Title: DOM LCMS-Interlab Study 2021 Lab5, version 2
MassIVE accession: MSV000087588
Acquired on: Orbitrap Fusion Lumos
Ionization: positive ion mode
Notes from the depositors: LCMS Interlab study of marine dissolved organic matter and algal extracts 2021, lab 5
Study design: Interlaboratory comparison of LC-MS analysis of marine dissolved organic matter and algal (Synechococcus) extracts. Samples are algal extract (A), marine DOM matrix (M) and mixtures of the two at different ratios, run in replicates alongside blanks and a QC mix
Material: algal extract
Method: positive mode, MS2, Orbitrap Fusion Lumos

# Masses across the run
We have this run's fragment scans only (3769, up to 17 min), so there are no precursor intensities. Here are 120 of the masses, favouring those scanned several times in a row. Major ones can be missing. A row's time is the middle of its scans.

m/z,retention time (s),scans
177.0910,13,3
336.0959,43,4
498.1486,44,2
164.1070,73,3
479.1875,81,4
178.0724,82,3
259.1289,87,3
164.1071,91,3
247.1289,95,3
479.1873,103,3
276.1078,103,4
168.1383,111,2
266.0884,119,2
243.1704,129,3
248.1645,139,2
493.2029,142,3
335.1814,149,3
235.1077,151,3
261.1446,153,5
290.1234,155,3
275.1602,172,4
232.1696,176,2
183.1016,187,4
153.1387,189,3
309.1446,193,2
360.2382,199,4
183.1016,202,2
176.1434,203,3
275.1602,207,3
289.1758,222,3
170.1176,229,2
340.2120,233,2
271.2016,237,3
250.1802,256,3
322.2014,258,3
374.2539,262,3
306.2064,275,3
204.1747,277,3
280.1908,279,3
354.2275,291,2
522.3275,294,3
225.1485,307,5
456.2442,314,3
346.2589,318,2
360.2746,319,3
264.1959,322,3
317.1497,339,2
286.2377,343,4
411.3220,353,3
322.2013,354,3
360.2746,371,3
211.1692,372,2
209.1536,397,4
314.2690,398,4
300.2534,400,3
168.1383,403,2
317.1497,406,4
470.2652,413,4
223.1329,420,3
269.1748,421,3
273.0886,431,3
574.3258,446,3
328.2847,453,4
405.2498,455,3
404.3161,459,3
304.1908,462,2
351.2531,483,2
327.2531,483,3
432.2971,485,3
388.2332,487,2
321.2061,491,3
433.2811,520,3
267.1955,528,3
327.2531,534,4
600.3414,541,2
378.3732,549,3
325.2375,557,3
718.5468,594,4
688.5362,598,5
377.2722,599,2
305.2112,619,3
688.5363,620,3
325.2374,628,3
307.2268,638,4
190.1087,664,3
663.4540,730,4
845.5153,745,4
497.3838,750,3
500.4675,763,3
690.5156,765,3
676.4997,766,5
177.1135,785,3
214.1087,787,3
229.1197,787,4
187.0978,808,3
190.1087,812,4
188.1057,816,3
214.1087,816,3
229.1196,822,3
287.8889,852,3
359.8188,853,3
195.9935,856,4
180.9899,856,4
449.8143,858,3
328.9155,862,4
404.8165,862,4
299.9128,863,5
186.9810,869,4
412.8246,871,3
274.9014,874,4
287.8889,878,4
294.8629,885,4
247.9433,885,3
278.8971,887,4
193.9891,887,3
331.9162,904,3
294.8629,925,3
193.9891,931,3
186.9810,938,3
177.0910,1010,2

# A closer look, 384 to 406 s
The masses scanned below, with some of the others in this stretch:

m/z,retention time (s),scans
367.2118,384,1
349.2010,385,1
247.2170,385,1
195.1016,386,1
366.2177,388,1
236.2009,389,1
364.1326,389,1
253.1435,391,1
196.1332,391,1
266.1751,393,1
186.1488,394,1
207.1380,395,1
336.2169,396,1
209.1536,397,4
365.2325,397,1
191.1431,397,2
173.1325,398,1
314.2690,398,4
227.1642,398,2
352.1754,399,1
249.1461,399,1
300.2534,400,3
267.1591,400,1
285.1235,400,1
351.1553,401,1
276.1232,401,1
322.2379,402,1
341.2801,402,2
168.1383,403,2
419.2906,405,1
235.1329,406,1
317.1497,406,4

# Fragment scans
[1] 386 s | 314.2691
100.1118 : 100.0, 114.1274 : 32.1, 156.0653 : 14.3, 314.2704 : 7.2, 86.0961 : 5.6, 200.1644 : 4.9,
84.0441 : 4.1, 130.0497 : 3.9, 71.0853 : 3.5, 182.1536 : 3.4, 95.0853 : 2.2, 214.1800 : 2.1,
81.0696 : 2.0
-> Composition C18H36NO3+; not identified further.
Assigned peaks:
  314.2704: C18H36NO3+ (precursor)
  200.1644: C11H22NO2+
  114.1274: C7H16N+
  100.1118: C6H14N+
  86.0961: C5H12N+
  84.0441: C4H6NO+

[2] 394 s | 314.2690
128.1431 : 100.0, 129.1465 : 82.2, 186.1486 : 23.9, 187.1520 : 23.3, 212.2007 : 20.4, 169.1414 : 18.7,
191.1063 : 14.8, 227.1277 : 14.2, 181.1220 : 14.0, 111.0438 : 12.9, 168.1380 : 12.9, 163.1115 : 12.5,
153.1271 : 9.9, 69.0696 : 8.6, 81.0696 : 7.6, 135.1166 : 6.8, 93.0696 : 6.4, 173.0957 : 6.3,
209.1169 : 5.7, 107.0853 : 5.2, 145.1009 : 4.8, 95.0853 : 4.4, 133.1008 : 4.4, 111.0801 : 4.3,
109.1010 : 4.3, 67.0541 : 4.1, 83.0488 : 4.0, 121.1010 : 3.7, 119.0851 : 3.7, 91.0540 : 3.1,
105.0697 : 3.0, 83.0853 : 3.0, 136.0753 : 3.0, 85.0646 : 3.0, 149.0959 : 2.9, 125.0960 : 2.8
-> Best ion formula, uncertain: C18H36NO3+.
Assigned peaks:
  212.2007: C13H26NO+
  186.1486: C10H20NO2+
  168.1380: C10H18NO+
  163.1115: C11H15O+
  153.1271: C10H17O+
  145.1009: C11H13+
  135.1166: C10H15+
  133.1008: C10H13+
  128.1431: C8H18N+
  111.0801: C7H11O+
  111.0438: C6H7O2+
  109.1010: C8H13+
  107.0853: C8H11+
  95.0853: C7H11+
  93.0696: C7H9+
  81.0696: C6H9+
  69.0696: C5H9+
  67.0541: C5H7+

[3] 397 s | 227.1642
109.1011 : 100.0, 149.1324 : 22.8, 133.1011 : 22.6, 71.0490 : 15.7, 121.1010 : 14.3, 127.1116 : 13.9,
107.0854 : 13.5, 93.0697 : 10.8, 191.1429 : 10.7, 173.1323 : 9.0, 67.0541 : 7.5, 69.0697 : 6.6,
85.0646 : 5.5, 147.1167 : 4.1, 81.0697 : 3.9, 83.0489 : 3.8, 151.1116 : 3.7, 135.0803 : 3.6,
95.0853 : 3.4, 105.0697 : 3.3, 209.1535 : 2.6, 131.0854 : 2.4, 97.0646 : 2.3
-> Composition C13H23O3+; not identified further.
Assigned peaks:
  191.1429: C13H19O+ (2 H2O lost)
  173.1323: C13H17+ (3 H2O lost)
  149.1324: C11H17+ (C2H6O3 lost)
  147.1167: C11H15+
  133.1011: C10H13+
  127.1116: C8H15O+
  121.1010: C9H13+
  109.1011: C8H13+
  107.0854: C8H11+
  93.0697: C7H9+
  85.0646: C5H9O+
  71.0490: C4H7O+
  69.0697: C5H9+
  67.0541: C5H7+

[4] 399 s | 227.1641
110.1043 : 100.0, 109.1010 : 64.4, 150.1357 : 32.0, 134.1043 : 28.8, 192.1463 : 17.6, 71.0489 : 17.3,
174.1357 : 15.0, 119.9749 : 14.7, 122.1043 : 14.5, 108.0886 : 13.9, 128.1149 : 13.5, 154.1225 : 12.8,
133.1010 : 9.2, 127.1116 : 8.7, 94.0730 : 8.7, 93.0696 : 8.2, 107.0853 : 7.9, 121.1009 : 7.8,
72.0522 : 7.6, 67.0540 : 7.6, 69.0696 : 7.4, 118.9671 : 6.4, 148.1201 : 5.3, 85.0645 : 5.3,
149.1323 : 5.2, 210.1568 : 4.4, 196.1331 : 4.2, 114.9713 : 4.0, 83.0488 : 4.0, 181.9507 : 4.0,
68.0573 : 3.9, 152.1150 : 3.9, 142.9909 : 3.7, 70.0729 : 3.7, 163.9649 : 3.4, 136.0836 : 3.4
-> Best ion formula, uncertain: C13H23O3+. Some main peaks are unassigned, so the spectrum may be mixed.

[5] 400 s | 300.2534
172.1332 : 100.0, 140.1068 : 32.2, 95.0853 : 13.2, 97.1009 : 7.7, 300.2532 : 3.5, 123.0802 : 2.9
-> Composition C17H34NO3+; not identified further.
Assigned peaks:
  300.2532: C17H34NO3+ (precursor)
  172.1332: C9H18NO2+
  140.1068: C8H14NO+
  97.1009: C7H13+
  95.0853: C7H11+

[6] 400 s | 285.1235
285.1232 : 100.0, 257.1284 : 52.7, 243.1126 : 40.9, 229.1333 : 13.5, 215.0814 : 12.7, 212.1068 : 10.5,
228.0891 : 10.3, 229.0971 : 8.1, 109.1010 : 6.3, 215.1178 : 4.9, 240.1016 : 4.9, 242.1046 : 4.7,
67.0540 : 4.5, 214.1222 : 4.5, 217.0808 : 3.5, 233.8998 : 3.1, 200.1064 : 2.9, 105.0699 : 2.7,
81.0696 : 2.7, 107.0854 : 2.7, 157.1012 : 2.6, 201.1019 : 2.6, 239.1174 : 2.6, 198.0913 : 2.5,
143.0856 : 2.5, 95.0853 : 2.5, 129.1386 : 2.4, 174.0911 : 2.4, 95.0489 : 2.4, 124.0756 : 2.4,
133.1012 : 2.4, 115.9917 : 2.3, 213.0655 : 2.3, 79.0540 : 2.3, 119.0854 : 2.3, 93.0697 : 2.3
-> Composition C16H17N2O3+; not identified further.
Assigned peaks:
  285.1232: C16H17N2O3+ (precursor)
  257.1284: C15H17N2O2+ (CO lost)
  243.1126: C14H15N2O2+ (C2H2O lost)
  240.1016: C15H14NO2+ (CH3NO lost)
  239.1174: C15H15N2O+ (CH2O2 lost)
  229.1333: C14H17N2O+ (C2O2 lost)
  229.0971: C13H13N2O2+ (C3H4O lost)
  228.0891: C13H12N2O2+•
  215.1178: C13H15N2O+ (C3H2O2 lost)
  215.0814: C12H11N2O2+ (C4H6O lost)
  214.1222: C14H16NO+ (C2HNO2 lost)
  213.0655: C12H9N2O2+ (C4H8O lost)
  212.1068: C14H14NO+ (C2H3NO2 lost)
  201.1019: C12H13N2O+ (C4H4O2 lost)
  200.1064: C13H14NO+ (C3H3NO2 lost)
  198.0913: C13H12NO+ (C3H5NO2 lost)
  174.0911: C11H12NO+
  157.1012: C12H13+
  143.0856: C11H11+
  133.1012: C10H13+
  124.0756: C7H10NO+
  119.0854: C9H11+
  109.1010: C8H13+
  107.0854: C8H11+
  105.0699: C8H9+
  95.0853: C7H11+
  95.0489: C6H7O+
  93.0697: C7H9+
  81.0696: C6H9+
  79.0540: C6H7+
  67.0540: C5H7+

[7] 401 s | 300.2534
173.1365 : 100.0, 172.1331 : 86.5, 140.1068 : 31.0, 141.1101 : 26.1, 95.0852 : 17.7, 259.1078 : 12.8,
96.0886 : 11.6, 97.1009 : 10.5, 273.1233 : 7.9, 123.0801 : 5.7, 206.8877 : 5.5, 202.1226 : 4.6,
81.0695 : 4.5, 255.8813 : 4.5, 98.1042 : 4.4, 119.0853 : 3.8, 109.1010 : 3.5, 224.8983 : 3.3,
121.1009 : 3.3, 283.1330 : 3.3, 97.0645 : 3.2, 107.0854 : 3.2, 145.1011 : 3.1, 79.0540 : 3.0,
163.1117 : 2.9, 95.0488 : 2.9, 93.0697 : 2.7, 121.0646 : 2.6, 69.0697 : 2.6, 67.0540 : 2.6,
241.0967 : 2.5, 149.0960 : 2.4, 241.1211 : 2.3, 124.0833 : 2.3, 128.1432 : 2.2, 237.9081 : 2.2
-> Composition C17H34NO3+; not identified further. This scan alone may not settle the call. Some main peaks are unassigned, so the spectrum may be mixed.

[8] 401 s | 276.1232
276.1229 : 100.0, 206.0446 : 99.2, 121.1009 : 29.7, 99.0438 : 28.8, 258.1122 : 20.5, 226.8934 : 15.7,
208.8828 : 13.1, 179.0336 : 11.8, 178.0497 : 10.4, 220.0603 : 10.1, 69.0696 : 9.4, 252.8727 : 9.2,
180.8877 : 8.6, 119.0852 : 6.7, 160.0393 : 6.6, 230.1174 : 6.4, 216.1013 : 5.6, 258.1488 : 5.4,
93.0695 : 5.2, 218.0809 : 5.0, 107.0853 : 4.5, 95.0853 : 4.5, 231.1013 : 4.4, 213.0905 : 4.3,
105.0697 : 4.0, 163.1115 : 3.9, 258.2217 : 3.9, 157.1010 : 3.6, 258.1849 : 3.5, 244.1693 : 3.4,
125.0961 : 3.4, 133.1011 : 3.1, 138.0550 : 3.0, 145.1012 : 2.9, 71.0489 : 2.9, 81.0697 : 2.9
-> Composition C15H18NO4+; not identified further.
Assigned peaks:
  276.1229: C15H18NO4+ (precursor)
  258.1122: C15H16NO3+ (H2O lost)
  231.1013: C14H15O3+ (CH3NO lost)
  230.1174: C14H16NO2+ (CH2O2 lost)
  220.0603: C11H10NO4+ (C4H8 lost)
  218.0809: C12H12NO3+ (C3H6O lost)
  216.1013: C13H14NO2+ (C2H4O2 lost)
  213.0905: C14H13O2+ (CH5NO2 lost)
  206.0446: C10H8NO4+ (C5H10 lost)
  179.0336: C9H7O4+ (C6H11N lost)
  178.0497: C9H8NO3+ (C6H10O lost)
  160.0393: C9H6NO2+
  121.1009: C9H13+
  119.0852: C9H11+
  107.0853: C8H11+
  99.0438: C5H7O2+
  95.0853: C7H11+
  93.0695: C7H9+
  69.0696: C5H9+

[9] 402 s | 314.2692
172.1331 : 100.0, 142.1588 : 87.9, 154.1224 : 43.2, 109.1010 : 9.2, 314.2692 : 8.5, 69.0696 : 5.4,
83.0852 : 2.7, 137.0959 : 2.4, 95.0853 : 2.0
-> Composition C18H36NO3+; not identified further.
Assigned peaks:
  314.2692: C18H36NO3+ (precursor)
  172.1331: C9H18NO2+
  154.1224: C9H16NO+
  142.1588: C9H20N+
  109.1010: C8H13+
  69.0696: C5H9+

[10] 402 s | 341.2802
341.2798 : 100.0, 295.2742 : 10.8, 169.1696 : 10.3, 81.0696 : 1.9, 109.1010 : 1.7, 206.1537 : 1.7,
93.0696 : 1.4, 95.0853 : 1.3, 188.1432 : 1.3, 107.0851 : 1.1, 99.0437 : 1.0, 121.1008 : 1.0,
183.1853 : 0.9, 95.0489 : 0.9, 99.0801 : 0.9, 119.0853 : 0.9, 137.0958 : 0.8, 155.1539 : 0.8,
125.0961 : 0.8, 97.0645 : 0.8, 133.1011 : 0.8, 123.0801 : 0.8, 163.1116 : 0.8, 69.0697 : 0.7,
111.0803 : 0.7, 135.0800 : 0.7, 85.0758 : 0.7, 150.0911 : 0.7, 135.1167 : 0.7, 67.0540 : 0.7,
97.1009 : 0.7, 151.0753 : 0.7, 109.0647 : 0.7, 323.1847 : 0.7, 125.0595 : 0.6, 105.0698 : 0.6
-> Best ion formula, uncertain: C19H37N2O3+. This ion alone may not settle the call.
Assigned peaks:
  341.2798: C19H37N2O3+ (precursor)
  295.2742: C18H35N2O+ (CH2O2 lost)
  183.1853: C11H23N2+
  169.1696: C10H21N2+
  163.1116: C11H15O+
  155.1539: C9H19N2+
  151.0753: C9H11O2+
  150.0911: C9H12NO+
  137.0958: C9H13O+
  135.1167: C10H15+
  135.0800: C9H11O+
  133.1011: C10H13+
  125.0961: C8H13O+
  125.0595: C7H9O2+
  123.0801: C8H11O+
  121.1008: C9H13+
  119.0853: C9H11+
  111.0803: C7H11O+
  109.1010: C8H13+
  109.0647: C7H9O+
  107.0851: C8H11+
  105.0698: C8H9+
  99.0801: C6H11O+
  99.0437: C5H7O2+
  97.1009: C7H13+
  97.0645: C6H9O+
  95.0853: C7H11+
  95.0489: C6H7O+
  93.0696: C7H9+
  85.0758: C4H9N2+
  81.0696: C6H9+
  69.0697: C5H9+
  67.0540: C5H7+

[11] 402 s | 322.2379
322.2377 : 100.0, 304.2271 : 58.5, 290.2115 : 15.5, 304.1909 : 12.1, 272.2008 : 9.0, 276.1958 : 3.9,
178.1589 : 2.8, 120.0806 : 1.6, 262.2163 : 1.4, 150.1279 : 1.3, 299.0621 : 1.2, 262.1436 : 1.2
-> Likely formula C19H31NO3 ([M+H]+, ion C19H32NO3+).
Chance of each structure for C19H31NO3 [M+H]+:
  Penicolinate D, COC(=O)c1ccc(CCCCCCCCCCC(C)O)cn1 (0.10)
  none of these (0.90)
Assigned peaks:
  322.2377: C19H32NO3+ (precursor)
  304.2271: C19H30NO2+ (H2O lost)
  290.2115: C18H28NO2+ (CH4O lost)
  276.1958: C17H26NO2+ (C2H6O lost)
  272.2008: C18H26NO+
  178.1589: C12H20N+

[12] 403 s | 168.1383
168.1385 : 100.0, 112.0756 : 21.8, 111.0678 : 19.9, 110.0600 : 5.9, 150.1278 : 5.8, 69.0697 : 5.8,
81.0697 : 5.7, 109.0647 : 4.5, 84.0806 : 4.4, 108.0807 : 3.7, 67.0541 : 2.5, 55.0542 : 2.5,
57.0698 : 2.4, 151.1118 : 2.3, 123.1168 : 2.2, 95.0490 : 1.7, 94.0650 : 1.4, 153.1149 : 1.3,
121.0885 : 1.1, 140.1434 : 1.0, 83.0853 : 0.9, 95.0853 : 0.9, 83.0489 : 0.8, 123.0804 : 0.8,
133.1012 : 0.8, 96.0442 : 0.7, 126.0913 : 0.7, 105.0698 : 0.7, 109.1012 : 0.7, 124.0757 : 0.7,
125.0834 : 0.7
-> Composition C10H18NO+; not identified further.
Assigned peaks:
  168.1385: C10H18NO+ (precursor)
  151.1118: C10H15O+ (NH3 lost)
  150.1278: C10H16N+ (H2O lost)
  140.1434: C9H18N+ (CO lost)
  123.1168: C9H15+ (CH3NO lost)
  112.0756: C6H10NO+ (C4H8 lost)
  110.0600: C6H8NO+ (C4H10 lost)
  109.0647: C7H9O+ (C3H9N lost)
  108.0807: C7H10N+ (C3H8O lost)
  95.0853: C7H11+ (C3H7NO lost)
  95.0490: C6H7O+ (C4H11N lost)
  94.0650: C6H8N+ (C4H10O lost)
  84.0806: C5H10N+ (C5H8O lost)
  83.0853: C6H11+ (C4H7NO lost)
  81.0697: C6H9+ (C4H9NO lost)
  69.0697: C5H9+ (C5H9NO lost)
  67.0541: C5H7+
  57.0698: C4H9+
  55.0542: C4H7+

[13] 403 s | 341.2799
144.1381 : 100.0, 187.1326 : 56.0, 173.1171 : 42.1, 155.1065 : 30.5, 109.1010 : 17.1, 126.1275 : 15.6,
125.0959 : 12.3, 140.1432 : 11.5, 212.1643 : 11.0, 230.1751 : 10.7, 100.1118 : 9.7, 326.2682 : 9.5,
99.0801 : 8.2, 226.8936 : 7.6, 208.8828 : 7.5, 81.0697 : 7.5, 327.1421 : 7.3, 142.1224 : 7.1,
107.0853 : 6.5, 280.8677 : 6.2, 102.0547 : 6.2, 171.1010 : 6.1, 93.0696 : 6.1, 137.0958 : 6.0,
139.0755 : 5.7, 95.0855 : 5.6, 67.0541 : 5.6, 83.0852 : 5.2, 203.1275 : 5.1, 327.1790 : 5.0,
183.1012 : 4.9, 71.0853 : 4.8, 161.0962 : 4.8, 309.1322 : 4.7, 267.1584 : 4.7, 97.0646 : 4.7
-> Composition C19H37N2O3+; not identified further. This ion alone may not settle the call.
Assigned peaks:
  230.1751: C12H24NO3+
  212.1643: C12H22NO2+
  187.1326: C10H19O3+
  183.1012: C10H15O3+
  173.1171: C9H17O3+
  171.1010: C9H15O3+
  161.0962: C11H13O+
  155.1065: C9H15O2+
  144.1381: C8H18NO+
  142.1224: C8H16NO+
  140.1432: C9H18N+
  139.0755: C8H11O2+
  137.0958: C9H13O+
  126.1275: C8H16N+
  125.0959: C8H13O+
  109.1010: C8H13+
  107.0853: C8H11+
  102.0547: C4H8NO2+
  100.1118: C6H14N+
  99.0801: C6H11O+
  97.0646: C6H9O+
  95.0855: C7H11+
  93.0696: C7H9+
  83.0852: C6H11+
  81.0697: C6H9+
  71.0853: C5H11+
  67.0541: C5H7+

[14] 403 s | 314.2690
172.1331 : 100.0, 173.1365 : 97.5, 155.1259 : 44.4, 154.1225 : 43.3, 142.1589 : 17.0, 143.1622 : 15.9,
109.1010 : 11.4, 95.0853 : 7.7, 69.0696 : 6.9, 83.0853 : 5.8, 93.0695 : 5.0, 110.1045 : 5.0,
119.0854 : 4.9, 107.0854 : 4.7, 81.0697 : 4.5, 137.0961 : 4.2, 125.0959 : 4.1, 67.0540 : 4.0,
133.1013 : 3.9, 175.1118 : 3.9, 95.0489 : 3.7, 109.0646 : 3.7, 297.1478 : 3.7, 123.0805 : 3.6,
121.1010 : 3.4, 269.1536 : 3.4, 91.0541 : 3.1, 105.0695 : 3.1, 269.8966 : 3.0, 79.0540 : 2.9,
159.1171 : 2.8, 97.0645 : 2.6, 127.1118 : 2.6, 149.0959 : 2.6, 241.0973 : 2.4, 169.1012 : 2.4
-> Composition C18H36NO3+; not identified further.
Assigned peaks:
  172.1331: C9H18NO2+
  154.1225: C9H16NO+
  142.1589: C9H20N+
  137.0961: C9H13O+
  125.0959: C8H13O+
  119.0854: C9H11+
  109.1010: C8H13+
  107.0854: C8H11+
  95.0853: C7H11+
  93.0695: C7H9+
  83.0853: C6H11+
  81.0697: C6H9+
  69.0696: C5H9+
  67.0540: C5H7+

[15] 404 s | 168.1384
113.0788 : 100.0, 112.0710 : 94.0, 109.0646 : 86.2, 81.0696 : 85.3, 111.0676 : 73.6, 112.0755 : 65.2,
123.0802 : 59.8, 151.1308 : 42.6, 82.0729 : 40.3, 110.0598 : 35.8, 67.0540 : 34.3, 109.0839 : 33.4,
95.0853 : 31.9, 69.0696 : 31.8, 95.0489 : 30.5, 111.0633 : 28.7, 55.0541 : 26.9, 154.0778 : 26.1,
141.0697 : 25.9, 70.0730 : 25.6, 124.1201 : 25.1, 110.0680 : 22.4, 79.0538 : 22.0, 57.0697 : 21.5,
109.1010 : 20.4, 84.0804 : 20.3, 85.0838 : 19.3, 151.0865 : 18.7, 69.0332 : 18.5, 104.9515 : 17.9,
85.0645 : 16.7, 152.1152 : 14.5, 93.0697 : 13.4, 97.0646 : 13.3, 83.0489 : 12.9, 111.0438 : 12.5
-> Likely formula C10H17NO ([M+H]+, ion C10H18NO+).
Assigned peaks:
  123.0802: C8H11O+ (C2H7N lost)
  112.0755: C6H10NO+ (C4H8 lost)
  110.0598: C6H8NO+ (C4H10 lost)
  109.1010: C8H13+ (C2H5NO lost)
  109.0646: C7H9O+ (C3H9N lost)
  97.0646: C6H9O+ (C4H9N lost)
  95.0853: C7H11+ (C3H7NO lost)
  95.0489: C6H7O+ (C4H11N lost)
  93.0697: C7H9+ (C3H9NO lost)
  85.0645: C5H9O+ (C5H9N lost)
  84.0804: C5H10N+ (C5H8O lost)
  83.0489: C5H7O+ (C5H11N lost)
  81.0696: C6H9+ (C4H9NO lost)
  79.0538: C6H7+ (C4H11NO lost)
  69.0696: C5H9+ (C5H9NO lost)
  69.0332: C4H5O+ (C6H13N lost)
  67.0540: C5H7+
  57.0697: C4H9+
  55.0541: C4H7+

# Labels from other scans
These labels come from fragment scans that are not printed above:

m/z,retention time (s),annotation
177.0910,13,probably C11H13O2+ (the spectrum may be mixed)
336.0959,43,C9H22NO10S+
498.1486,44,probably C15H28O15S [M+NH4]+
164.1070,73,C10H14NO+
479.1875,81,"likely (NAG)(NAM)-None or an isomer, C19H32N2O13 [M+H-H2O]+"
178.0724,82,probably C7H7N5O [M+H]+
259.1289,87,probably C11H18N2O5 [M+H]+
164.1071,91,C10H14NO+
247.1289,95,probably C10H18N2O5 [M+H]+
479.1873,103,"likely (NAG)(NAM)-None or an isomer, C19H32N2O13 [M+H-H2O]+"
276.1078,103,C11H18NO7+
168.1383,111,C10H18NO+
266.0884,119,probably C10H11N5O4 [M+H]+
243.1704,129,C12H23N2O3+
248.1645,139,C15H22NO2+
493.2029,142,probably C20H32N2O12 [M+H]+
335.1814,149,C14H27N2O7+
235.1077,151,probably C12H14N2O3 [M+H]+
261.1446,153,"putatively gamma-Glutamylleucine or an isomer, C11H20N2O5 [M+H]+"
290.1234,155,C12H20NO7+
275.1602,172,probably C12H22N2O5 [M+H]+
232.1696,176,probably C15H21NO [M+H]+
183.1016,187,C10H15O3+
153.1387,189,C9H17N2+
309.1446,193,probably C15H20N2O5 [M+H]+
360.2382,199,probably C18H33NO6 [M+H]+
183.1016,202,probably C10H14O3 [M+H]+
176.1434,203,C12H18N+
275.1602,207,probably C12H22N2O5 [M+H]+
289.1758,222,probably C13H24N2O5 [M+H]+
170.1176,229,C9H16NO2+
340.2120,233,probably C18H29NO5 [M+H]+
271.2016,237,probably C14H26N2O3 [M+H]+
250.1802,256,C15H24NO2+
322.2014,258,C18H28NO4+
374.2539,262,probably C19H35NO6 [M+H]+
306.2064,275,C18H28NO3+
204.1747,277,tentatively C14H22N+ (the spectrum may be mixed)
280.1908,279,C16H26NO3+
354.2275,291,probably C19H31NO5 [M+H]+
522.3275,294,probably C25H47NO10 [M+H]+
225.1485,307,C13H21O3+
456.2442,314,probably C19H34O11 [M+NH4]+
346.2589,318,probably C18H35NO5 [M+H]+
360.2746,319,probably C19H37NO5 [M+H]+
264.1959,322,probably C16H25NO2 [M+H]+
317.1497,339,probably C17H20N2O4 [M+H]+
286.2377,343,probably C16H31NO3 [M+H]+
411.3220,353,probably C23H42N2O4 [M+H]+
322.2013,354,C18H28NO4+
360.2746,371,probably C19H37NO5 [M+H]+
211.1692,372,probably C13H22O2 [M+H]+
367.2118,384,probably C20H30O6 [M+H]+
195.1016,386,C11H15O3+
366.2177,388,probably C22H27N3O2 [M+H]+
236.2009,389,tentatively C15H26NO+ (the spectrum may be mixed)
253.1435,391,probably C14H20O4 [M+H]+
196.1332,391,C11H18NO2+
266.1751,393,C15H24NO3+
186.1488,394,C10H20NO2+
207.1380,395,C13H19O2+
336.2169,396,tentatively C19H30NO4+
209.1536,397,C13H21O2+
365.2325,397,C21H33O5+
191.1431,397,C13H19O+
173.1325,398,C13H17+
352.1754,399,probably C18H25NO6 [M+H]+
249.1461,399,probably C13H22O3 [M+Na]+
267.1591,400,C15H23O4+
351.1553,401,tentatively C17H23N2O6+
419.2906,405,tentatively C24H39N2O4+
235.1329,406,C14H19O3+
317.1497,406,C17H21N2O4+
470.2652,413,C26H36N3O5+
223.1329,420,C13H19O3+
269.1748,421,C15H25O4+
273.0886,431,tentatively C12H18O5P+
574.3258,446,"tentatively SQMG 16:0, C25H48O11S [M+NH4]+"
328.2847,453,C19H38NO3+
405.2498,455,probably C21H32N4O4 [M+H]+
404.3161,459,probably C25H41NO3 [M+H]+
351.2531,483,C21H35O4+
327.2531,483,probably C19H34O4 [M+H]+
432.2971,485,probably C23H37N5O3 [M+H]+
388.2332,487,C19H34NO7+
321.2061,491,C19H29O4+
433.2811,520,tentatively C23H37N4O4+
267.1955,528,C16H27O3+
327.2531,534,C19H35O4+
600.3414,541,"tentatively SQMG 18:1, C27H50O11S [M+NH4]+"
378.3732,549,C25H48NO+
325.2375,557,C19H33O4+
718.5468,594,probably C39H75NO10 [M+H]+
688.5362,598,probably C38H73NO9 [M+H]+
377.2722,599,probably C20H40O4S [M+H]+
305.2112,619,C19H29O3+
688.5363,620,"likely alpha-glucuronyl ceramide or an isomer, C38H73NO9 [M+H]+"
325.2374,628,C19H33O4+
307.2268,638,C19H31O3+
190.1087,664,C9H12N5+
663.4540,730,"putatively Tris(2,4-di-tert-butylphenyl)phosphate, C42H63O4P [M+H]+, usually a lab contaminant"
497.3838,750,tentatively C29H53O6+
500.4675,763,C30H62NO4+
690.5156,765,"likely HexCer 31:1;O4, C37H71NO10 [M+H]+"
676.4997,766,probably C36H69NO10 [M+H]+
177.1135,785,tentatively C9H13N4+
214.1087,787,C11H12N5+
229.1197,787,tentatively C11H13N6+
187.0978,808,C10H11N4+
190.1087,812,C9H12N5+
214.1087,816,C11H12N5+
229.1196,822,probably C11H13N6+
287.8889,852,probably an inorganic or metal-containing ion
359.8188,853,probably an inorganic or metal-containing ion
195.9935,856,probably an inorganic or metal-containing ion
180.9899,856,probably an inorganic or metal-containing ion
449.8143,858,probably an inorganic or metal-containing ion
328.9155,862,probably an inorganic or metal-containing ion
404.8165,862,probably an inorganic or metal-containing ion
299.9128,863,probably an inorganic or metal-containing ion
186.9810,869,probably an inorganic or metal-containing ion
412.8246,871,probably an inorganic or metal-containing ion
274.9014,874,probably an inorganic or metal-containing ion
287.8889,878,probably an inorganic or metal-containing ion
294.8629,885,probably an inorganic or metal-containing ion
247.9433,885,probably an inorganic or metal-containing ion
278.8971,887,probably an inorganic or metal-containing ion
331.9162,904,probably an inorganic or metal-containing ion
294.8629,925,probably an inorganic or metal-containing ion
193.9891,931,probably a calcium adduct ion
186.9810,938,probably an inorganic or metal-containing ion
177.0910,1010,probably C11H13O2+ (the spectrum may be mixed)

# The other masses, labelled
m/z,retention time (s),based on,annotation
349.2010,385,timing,probably [M+H-H2O]+ of the molecule that gives 367.2118 (C20H30O6)
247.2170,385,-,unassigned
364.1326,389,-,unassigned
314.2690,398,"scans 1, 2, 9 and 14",C18H36NO3+
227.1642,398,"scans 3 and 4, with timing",probably [M+H]+ of the molecule that gives 249.1461 (C13H22O3)
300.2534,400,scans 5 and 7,C17H34NO3+
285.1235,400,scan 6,C16H17N2O3+
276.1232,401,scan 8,C15H18NO4+
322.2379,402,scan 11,probably C19H31NO3 [M+H]+
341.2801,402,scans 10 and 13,tentatively C19H37N2O3+
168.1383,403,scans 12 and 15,probably C10H17NO [M+H]+
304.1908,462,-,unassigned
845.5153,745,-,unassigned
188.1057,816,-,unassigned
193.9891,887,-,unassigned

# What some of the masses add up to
- At 384 s, 2 masses probably come from one molecule, C20H30O6: 367.2118 [M+H]+ and 349.2010 [M+H-H2O]+.
- At 399 s, 2 masses probably come from one molecule, C13H22O3: 249.1461 [M+Na]+ and 227.1642 [M+H]+.